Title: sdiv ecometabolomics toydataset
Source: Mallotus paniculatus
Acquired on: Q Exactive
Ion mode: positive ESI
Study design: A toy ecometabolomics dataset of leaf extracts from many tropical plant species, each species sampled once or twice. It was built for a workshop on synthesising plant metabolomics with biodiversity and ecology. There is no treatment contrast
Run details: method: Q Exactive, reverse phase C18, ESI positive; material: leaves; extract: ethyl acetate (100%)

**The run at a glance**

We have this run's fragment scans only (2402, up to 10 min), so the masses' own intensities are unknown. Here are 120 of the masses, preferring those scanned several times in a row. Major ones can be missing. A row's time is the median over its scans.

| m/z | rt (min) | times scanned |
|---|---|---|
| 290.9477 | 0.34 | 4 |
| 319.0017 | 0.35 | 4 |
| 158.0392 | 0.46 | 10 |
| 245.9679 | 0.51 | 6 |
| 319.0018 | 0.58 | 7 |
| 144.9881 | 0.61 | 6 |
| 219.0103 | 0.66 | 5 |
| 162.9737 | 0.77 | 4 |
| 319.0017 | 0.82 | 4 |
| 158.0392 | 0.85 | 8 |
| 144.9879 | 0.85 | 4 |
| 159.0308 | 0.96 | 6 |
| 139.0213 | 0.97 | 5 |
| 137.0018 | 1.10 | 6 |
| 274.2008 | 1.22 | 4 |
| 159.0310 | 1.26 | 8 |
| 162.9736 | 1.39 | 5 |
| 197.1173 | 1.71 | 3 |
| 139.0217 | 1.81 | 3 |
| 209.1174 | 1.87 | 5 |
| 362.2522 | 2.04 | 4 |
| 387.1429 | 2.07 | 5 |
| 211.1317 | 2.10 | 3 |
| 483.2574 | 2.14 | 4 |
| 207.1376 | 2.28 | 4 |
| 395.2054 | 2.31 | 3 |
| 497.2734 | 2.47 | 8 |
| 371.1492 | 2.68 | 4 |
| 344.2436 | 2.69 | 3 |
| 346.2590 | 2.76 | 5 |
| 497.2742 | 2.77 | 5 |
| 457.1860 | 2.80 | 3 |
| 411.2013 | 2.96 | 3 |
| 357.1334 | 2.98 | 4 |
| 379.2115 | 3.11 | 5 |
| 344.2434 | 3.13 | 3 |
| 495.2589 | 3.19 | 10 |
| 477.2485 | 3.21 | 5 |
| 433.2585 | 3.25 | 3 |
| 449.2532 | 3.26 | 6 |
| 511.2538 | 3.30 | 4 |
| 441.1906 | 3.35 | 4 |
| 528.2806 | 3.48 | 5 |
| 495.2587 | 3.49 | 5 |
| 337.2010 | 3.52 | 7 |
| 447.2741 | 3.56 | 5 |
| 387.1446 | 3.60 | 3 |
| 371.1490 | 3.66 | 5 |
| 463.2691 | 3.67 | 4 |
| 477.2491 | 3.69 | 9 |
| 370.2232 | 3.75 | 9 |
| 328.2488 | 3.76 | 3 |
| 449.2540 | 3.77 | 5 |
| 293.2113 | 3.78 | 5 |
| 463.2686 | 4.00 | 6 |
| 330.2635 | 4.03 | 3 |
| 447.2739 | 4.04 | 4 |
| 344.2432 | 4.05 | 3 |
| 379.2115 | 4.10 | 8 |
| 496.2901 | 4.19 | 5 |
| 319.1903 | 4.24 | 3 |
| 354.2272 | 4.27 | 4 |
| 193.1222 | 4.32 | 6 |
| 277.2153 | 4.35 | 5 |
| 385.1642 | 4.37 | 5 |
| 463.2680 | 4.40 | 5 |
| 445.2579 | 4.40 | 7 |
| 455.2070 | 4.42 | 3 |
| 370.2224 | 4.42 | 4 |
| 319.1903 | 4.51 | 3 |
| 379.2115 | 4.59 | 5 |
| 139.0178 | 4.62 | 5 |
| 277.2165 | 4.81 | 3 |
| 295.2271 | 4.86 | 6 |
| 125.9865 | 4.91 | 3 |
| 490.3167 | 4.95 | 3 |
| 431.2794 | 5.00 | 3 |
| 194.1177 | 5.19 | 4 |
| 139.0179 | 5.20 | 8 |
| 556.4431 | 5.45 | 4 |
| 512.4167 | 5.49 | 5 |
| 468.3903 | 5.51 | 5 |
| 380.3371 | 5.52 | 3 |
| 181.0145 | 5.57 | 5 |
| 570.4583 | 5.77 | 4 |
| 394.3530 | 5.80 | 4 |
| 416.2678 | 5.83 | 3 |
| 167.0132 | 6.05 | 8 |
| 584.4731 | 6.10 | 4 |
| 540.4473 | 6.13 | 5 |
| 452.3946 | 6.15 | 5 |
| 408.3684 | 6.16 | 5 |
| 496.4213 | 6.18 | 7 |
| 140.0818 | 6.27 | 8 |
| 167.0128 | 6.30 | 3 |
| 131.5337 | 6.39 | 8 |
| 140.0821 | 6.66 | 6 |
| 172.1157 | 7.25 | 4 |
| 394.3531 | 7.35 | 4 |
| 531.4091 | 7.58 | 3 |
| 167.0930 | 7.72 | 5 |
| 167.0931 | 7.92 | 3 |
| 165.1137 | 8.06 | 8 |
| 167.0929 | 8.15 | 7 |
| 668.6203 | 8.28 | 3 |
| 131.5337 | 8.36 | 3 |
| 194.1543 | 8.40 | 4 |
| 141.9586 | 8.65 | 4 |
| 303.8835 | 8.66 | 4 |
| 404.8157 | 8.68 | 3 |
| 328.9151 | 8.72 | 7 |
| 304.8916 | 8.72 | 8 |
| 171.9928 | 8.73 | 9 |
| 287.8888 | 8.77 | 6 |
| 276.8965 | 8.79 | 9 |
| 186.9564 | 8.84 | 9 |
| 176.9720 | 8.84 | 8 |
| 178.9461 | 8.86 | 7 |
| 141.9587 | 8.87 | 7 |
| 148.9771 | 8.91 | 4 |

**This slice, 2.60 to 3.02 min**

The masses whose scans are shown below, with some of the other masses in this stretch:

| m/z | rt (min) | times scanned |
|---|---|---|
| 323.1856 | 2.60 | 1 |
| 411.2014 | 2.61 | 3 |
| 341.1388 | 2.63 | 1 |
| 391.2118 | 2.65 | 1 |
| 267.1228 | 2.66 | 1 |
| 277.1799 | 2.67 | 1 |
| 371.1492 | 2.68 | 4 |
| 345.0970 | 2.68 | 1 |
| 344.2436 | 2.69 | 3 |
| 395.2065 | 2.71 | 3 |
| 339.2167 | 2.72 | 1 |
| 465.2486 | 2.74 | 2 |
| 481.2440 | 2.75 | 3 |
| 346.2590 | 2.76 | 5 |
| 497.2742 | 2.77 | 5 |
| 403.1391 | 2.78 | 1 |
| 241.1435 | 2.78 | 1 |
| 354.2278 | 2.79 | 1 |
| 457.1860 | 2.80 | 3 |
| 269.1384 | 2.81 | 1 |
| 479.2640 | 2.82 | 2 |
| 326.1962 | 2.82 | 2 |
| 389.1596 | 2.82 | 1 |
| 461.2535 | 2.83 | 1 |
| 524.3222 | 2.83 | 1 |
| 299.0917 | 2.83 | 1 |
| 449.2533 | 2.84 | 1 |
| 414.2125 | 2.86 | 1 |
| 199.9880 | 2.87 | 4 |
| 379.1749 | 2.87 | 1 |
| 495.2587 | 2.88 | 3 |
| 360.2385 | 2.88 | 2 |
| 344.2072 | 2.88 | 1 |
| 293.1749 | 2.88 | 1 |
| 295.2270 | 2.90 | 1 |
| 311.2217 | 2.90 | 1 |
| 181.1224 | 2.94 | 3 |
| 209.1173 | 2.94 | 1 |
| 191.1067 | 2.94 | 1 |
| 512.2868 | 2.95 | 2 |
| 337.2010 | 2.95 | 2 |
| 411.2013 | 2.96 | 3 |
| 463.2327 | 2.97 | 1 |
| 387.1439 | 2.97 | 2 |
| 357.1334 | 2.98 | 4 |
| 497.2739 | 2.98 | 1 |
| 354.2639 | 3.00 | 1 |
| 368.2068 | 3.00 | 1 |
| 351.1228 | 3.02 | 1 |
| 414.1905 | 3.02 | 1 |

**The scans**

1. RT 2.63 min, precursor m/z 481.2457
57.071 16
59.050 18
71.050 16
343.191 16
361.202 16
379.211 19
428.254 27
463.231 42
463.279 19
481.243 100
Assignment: Small ions: 71.050 C4H7O+, 59.050 C3H7O+, 57.071 C4H9+. No confident formula. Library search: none.

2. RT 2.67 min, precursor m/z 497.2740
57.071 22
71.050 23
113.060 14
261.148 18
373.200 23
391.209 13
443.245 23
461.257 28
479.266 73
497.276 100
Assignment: Best ion formula, uncertain: C26H41O9+.
Peak formulas, by exact mass:
57.071 C4H9+
71.050 C4H7O+
113.060 C6H9O2+
261.148 C16H21O3+
443.245 C26H35O6+ (loss of 3 H2O)
461.257 C26H37O7+ (loss of 2 H2O)
479.266 C26H39O8+ (loss of H2O)
497.276 C26H41O9+ (precursor)

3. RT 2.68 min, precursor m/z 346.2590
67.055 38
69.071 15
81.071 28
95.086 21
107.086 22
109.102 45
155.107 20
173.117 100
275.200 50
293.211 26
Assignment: Likely formula C18H32O5 ([M+NH4]+, ion C18H36NO5+). Class: Fatty Acyls.
Peak formulas, by exact mass:
67.055 C5H7+
69.071 C5H9+
81.071 C6H9+
95.086 C7H11+
107.086 C8H11+
109.102 C8H13+
155.107 C9H15O2+
173.117 C9H17O3+
275.200 C18H27O2+
293.211 C18H29O3+ (loss of 2 H2O + NH3)

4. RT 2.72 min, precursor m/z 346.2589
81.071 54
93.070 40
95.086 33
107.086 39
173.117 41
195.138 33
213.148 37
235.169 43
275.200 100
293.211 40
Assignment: Likely formula C18H32O5 ([M+NH4]+, ion C18H36NO5+). Class: Fatty Acyls.
Peak formulas, by exact mass:
81.071 C6H9+
93.070 C7H9+
95.086 C7H11+
107.086 C8H11+
173.117 C9H17O3+
213.148 C12H21O3+
235.169 C15H23O2+
275.200 C18H27O2+
293.211 C18H29O3+ (loss of 2 H2O + NH3)

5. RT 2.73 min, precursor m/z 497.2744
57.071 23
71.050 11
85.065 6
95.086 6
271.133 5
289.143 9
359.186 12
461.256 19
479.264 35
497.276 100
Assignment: Best ion formula, uncertain: C26H41O9+.
Peak formulas, by exact mass:
57.071 C4H9+
71.050 C4H7O+
85.065 C5H9O+
95.086 C7H11+
271.133 C17H19O3+
289.143 C17H21O4+
461.256 C26H37O7+ (loss of 2 H2O)
479.264 C26H39O8+ (loss of H2O)
497.276 C26H41O9+ (precursor)

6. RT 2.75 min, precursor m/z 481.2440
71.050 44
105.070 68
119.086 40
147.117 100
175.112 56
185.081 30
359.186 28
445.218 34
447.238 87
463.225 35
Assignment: Small ions: 147.117 C11H15+, 119.086 C9H11+, 105.070 C8H9+, 71.050 C4H7O+. No confident formula. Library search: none.

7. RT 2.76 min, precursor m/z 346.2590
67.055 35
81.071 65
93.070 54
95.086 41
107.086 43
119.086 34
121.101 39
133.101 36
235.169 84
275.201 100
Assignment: Tentatively the lipid FA 18:2;O3 (C18H32O5, [M+NH4]+).
Peak formulas, by exact mass:
67.055 C5H7+
81.071 C6H9+
93.070 C7H9+
95.086 C7H11+
107.086 C8H11+
119.086 C9H11+
121.101 C9H13+
133.101 C10H13+
235.169 C15H23O2+
275.201 C18H27O2+

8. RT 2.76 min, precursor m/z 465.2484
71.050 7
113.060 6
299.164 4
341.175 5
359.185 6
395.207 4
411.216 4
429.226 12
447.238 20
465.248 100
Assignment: Composition C25H37O8+; not identified further.
Peak formulas, by exact mass:
71.050 C4H7O+
113.060 C6H9O2+
299.164 C19H23O3+
359.185 C21H27O5+
395.207 C21H31O7+ (loss of C4H6O)
411.216 C25H31O5+ (loss of 3 H2O)
429.226 C25H33O6+ (loss of 2 H2O)
447.238 C25H35O7+ (loss of H2O)
465.248 C25H37O8+ (precursor)

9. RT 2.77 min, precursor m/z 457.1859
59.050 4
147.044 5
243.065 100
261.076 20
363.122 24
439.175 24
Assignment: Likely formula C25H28O8 ([M+H]+, ion C25H29O8+).
Peak formulas, by exact mass:
59.050 C3H7O+
147.044 C9H7O2+
243.065 C14H11O4+
261.076 C14H13O5+
363.122 C22H19O5+
439.175 C25H27O7+ (loss of H2O)

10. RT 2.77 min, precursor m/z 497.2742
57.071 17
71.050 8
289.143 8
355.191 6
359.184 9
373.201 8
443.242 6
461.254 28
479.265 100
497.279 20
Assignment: Best ion formula, uncertain: C26H41O9+.
Peak formulas, by exact mass:
57.071 C4H9+
71.050 C4H7O+
289.143 C17H21O4+
443.242 C26H35O6+ (loss of 3 H2O)
461.254 C26H37O7+ (loss of 2 H2O)
479.265 C26H39O8+ (loss of H2O)
497.279 C26H41O9+ (precursor)

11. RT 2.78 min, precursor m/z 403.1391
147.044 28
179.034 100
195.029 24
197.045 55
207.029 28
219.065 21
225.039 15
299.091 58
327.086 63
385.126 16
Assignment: Likely formula C21H22O8 ([M+H]+, ion C21H23O8+).
Peak formulas, by exact mass:
147.044 C9H7O2+
179.034 C9H7O4+
195.029 C9H7O5+
197.045 C9H9O5+
207.029 C10H7O5+
219.065 C12H11O4+
225.039 C10H9O6+
299.091 C17H15O5+
327.086 C18H15O6+ (loss of C3H8O2)

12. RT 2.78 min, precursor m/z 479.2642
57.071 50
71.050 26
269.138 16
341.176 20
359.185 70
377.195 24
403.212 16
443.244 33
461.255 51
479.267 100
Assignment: Composition C26H39O8+; not identified further.
Peak formulas, by exact mass:
57.071 C4H9+
71.050 C4H7O+
269.138 C14H21O5+
359.185 C21H27O5+
377.195 C21H29O6+
403.212 C23H31O6+ (loss of C3H8O2)
443.244 C26H35O6+ (loss of 2 H2O)
461.255 C26H37O7+ (loss of H2O)
479.267 C26H39O8+ (precursor)

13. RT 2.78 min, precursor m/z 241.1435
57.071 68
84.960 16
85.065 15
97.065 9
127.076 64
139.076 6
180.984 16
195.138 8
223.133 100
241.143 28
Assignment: Likely formula C13H20O4 ([M+H]+, ion C13H21O4+).
Peak formulas, by exact mass:
57.071 C4H9+
85.065 C5H9O+
97.065 C6H9O+
127.076 C7H11O2+
139.076 C8H11O2+
195.138 C12H19O2+ (loss of CH2O2)
223.133 C13H19O3+ (loss of H2O)
241.143 C13H21O4+ (precursor)
Chance of each structure for C13H20O4 [M+H]+:
0.16 CC(C)CC(=O)C1=C(O)C(CC(C)C)OC1=O
0.84 none of these

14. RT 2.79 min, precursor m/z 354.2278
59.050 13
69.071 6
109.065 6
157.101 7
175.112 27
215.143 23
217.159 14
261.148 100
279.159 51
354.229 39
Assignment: Likely formula C19H28O5 ([M+NH4]+, ion C19H32NO5+).
Peak formulas, by exact mass:
59.050 C3H7O+
69.071 C5H9+
109.065 C7H9O+
157.101 C12H13+
175.112 C12H15O+
217.159 C15H21O+
261.148 C16H21O3+
279.159 C16H23O4+ (loss of C3H9NO)
354.229 C19H32NO5+ (precursor)

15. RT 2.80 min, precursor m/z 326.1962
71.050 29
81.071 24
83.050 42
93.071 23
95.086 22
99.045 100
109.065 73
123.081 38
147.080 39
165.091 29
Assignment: Composition C17H28NO5+; not identified further.
Peak formulas, by exact mass:
71.050 C4H7O+
81.071 C6H9+
83.050 C5H7O+
93.071 C7H9+
95.086 C7H11+
99.045 C5H7O2+
109.065 C7H9O+
123.081 C8H11O+
147.080 C10H11O+
165.091 C10H13O2+

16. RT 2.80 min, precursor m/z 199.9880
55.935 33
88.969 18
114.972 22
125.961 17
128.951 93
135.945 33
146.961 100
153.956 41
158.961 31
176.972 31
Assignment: Likely inorganic or metal-containing ion.

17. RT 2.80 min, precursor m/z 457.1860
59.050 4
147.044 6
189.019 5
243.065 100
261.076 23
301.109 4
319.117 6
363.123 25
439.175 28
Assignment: Likely formula C25H28O8 ([M+H]+, ion C25H29O8+).
Peak formulas, by exact mass:
59.050 C3H7O+
147.044 C9H7O2+
243.065 C14H11O4+
261.076 C14H13O5+
301.109 C17H17O5+
319.117 C17H19O6+
363.123 C22H19O5+
439.175 C25H27O7+ (loss of H2O)

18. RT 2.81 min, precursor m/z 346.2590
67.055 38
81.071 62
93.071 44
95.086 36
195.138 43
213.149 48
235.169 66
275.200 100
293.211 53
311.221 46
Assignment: Tentatively the lipid FA 18:2;O3 (C18H32O5, [M+NH4]+).
Peak formulas, by exact mass:
67.055 C5H7+
81.071 C6H9+
93.071 C7H9+
95.086 C7H11+
213.149 C12H21O3+
235.169 C15H23O2+
275.200 C18H27O2+
293.211 C18H29O3+ (loss of 2 H2O + NH3)
311.221 C18H31O4+ (loss of H2O + NH3)

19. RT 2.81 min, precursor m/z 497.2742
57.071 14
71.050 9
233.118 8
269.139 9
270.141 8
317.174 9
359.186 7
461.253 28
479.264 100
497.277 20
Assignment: Best ion formula, uncertain: C26H41O9+.
Peak formulas, by exact mass:
57.071 C4H9+
71.050 C4H7O+
233.118 C14H17O3+
269.139 C14H21O5+
317.174 C19H25O4+
461.253 C26H37O7+ (loss of 2 H2O)
479.264 C26H39O8+ (loss of H2O)
497.277 C26H41O9+ (precursor)

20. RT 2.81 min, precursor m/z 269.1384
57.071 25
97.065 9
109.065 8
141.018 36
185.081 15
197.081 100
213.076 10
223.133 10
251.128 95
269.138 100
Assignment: Composition C14H21O5+; not identified further.
Peak formulas, by exact mass:
57.071 C4H9+
97.065 C6H9O+
109.065 C7H9O+
141.018 C6H5O4+
185.081 C9H13O4+ (loss of C5H8O)
197.081 C10H13O4+ (loss of C4H8O)
213.076 C10H13O5+ (loss of C4H8)
223.133 C13H19O3+ (loss of CH2O2)
251.128 C14H19O4+ (loss of H2O)
269.138 C14H21O5+ (precursor)

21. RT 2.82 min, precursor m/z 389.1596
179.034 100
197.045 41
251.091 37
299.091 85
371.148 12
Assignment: Likely formula C21H24O7 ([M+H]+, ion C21H25O7+).
Peak formulas, by exact mass:
179.034 C9H7O4+
197.045 C9H9O5+
251.091 C13H15O5+
299.091 C17H15O5+ (loss of C4H10O2)
371.148 C21H23O6+ (loss of H2O)
Chance of each structure for C21H24O7 [M+H]+:
0.13 COc1cc(O)c2c(c1CC(O)C(C)(C)O)OC(c1ccc(O)cc1)CC2=O
0.08 COc1c(O)cc(CC(O)C(C)(C)O)c(O)c1C(=O)C=Cc1ccc(O)cc1
0.08 COc1cc(O)c(CC(O)C(C)(C)O)c(O)c1C(=O)C=Cc1ccc(O)cc1
0.06 COc1cc(O)c(CC(O)C(C)(C)O)c2c1C(=O)CC(c1ccc(O)cc1)O2 (in silico)
0.65 none of these

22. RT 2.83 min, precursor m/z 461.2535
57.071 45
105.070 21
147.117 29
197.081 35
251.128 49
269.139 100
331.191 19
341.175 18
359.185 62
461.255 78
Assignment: Composition C26H37O7+; not identified further.
Peak formulas, by exact mass:
57.071 C4H9+
105.070 C8H9+
147.117 C11H15+
197.081 C10H13O4+
251.128 C14H19O4+
269.139 C14H21O5+
331.191 C20H27O4+
341.175 C21H25O4+
359.185 C21H27O5+
461.255 C26H37O7+ (precursor)

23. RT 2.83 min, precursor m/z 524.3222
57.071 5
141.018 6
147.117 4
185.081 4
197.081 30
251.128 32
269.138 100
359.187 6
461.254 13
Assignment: Best ion formula, uncertain: C28H46NO8+.
Peak formulas, by exact mass:
57.071 C4H9+
141.018 C6H5O4+
147.117 C11H15+
185.081 C9H13O4+
197.081 C10H13O4+
251.128 C14H19O4+
269.138 C14H21O5+
461.254 C26H37O7+

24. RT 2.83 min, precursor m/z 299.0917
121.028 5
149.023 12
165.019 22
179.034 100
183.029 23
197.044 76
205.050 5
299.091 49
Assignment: Best ion formula, uncertain: C17H15O5+.
Peak formulas, by exact mass:
121.028 C7H5O2+
149.023 C8H5O3+
165.019 C8H5O4+
179.034 C9H7O4+
183.029 C8H7O5+
197.044 C9H9O5+
205.050 C11H9O4+ (loss of C6H6O)
299.091 C17H15O5+ (precursor)

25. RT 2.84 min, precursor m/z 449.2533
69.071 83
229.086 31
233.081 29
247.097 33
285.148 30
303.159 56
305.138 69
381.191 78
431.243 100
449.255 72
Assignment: Likely formula C25H36O7 ([M+H]+, ion C25H37O7+).
Peak formulas, by exact mass:
69.071 C5H9+
229.086 C14H13O3+
233.081 C13H13O4+
247.097 C14H15O4+
285.148 C18H21O3+
303.159 C18H23O4+
305.138 C17H21O5+
381.191 C20H29O7+ (loss of C5H8)
431.243 C25H35O6+ (loss of H2O)
449.255 C25H37O7+ (precursor)

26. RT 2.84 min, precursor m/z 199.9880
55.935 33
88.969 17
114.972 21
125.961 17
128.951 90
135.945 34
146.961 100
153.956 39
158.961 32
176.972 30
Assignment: Likely inorganic or metal-containing ion.

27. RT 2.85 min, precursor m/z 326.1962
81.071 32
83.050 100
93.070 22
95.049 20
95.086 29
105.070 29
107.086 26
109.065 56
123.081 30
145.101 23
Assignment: Composition C17H28NO5+; not identified further.
Peak formulas, by exact mass:
81.071 C6H9+
83.050 C5H7O+
93.070 C7H9+
95.049 C6H7O+
95.086 C7H11+
105.070 C8H9+
107.086 C8H11+
109.065 C7H9O+
123.081 C8H11O+
145.101 C11H13+

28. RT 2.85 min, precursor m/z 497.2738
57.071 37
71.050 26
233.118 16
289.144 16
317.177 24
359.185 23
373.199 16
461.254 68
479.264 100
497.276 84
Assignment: Best ion formula, uncertain: C26H41O9+.
Peak formulas, by exact mass:
57.071 C4H9+
71.050 C4H7O+
233.118 C14H17O3+
289.144 C17H21O4+
317.177 C19H25O4+
461.254 C26H37O7+ (loss of 2 H2O)
479.264 C26H39O8+ (loss of H2O)
497.276 C26H41O9+ (precursor)

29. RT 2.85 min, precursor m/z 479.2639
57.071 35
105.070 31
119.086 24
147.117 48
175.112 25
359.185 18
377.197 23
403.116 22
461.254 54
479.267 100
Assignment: Composition C26H39O8+; not identified further.
Peak formulas, by exact mass:
57.071 C4H9+
105.070 C8H9+
119.086 C9H11+
147.117 C11H15+
175.112 C12H15O+
359.185 C21H27O5+
377.197 C21H29O6+
461.254 C26H37O7+ (loss of H2O)
479.267 C26H39O8+ (precursor)

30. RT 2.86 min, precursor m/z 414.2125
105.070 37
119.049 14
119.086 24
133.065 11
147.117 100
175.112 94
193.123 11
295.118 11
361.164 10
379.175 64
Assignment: Best ion formula, uncertain: C20H32NO8+.
Peak formulas, by exact mass:
105.070 C8H9+
119.049 C8H7O+
119.086 C9H11+
133.065 C9H9O+
147.117 C11H15+
175.112 C12H15O+
193.123 C12H17O2+
295.118 C15H19O6+
361.164 C20H25O6+ (loss of 2 H2O + NH3)
379.175 C20H27O7+ (loss of H2O + NH3)

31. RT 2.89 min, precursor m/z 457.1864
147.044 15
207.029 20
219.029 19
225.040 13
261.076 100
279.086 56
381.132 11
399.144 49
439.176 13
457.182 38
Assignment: Best ion formula, uncertain: C25H29O8+.
Peak formulas, by exact mass:
147.044 C9H7O2+
207.029 C10H7O5+
219.029 C11H7O5+
225.040 C10H9O6+
261.076 C14H13O5+
279.086 C14H15O6+
381.132 C22H21O6+ (loss of C3H8O2)
399.144 C22H23O7+ (loss of C3H6O)
439.176 C25H27O7+ (loss of H2O)
457.182 C25H29O8+ (precursor)

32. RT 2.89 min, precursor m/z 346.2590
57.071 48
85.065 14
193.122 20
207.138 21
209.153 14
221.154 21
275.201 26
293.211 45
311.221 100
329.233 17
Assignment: Likely formula C18H32O5 ([M+NH4]+, ion C18H36NO5+).
Peak formulas, by exact mass:
57.071 C4H9+
85.065 C5H9O+
275.201 C18H27O2+
293.211 C18H29O3+ (loss of 2 H2O + NH3)
311.221 C18H31O4+ (loss of H2O + NH3)
329.233 C18H33O5+ (loss of NH3)

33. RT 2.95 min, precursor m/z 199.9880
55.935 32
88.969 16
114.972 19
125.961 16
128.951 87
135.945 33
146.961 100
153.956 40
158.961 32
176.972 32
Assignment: Likely inorganic or metal-containing ion.

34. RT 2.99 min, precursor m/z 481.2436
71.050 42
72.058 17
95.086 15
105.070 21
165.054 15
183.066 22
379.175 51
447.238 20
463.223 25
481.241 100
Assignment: Best ion formula, uncertain: C25H37O9+. Another ion of the same compound would help confirm this.
Peak formulas, by exact mass:
71.050 C4H7O+
95.086 C7H11+
105.070 C8H9+
165.054 C9H9O3+
183.066 C9H11O4+
379.175 C20H27O7+
481.241 C25H37O9+ (precursor)

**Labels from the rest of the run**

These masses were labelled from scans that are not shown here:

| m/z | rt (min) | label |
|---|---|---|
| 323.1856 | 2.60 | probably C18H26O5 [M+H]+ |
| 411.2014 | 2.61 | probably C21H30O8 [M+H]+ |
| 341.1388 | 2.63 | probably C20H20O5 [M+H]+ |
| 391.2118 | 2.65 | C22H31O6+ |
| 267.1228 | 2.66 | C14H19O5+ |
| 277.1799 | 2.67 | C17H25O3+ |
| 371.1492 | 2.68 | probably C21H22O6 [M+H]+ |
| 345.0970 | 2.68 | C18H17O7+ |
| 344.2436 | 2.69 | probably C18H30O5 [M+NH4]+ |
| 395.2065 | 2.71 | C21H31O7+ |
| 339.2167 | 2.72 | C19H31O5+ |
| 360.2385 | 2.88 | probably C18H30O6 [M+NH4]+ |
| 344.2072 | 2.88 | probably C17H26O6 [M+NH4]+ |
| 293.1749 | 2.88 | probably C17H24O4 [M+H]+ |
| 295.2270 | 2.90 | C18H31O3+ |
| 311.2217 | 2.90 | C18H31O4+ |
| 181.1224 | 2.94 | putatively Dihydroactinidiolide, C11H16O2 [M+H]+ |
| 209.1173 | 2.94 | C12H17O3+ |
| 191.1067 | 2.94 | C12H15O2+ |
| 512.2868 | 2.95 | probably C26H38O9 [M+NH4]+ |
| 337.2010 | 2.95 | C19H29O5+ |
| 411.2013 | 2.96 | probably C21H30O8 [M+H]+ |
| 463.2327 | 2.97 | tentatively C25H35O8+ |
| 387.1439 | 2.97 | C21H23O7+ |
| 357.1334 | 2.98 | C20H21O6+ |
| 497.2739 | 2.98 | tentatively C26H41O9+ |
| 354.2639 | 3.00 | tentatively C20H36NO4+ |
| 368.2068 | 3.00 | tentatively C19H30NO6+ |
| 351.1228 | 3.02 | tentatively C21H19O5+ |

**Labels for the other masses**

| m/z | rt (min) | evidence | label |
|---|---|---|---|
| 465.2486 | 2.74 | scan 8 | C25H37O8+ |
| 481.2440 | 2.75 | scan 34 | tentatively C25H37O9+ |
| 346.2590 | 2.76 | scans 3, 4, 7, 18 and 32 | tentatively FA 18:2;O3, C18H32O5 [M+NH4]+ |
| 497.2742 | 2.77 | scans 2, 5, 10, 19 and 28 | tentatively C26H41O9+ |
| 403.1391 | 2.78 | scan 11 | probably C21H22O8 [M+H]+ |
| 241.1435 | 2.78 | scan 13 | probably C13H20O4 [M+H]+ |
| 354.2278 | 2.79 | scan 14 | probably C19H28O5 [M+NH4]+ |
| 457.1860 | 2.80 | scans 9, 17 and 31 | probably C25H28O8 [M+H]+ |
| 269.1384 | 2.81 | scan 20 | C14H21O5+ |
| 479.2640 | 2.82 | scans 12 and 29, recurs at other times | C26H39O8+ (perhaps background, or a peak's tail) |
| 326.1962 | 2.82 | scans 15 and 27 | C17H28NO5+ |
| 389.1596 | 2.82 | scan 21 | probably C21H24O7 [M+H]+ |
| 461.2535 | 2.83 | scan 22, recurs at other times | C26H37O7+ (perhaps background, or a peak's tail) |
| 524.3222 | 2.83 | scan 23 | tentatively C28H46NO8+ |
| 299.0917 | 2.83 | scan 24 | tentatively C17H15O5+ |
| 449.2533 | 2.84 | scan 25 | probably C25H36O7 [M+H]+ |
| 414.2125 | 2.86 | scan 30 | tentatively C20H32NO8+ |
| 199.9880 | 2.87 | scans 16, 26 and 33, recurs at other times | probably an inorganic or metal-containing ion (perhaps background, or a peak's tail) |
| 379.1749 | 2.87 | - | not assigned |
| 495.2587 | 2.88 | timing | probably [M+H]+ of the molecule that gives 512.2868 (C26H38O9) |
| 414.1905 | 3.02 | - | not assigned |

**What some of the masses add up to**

- At 2.95 min, 2 masses probably come from one molecule, C26H38O9: 512.2868 [M+NH4]+ and 495.2587 [M+H]+.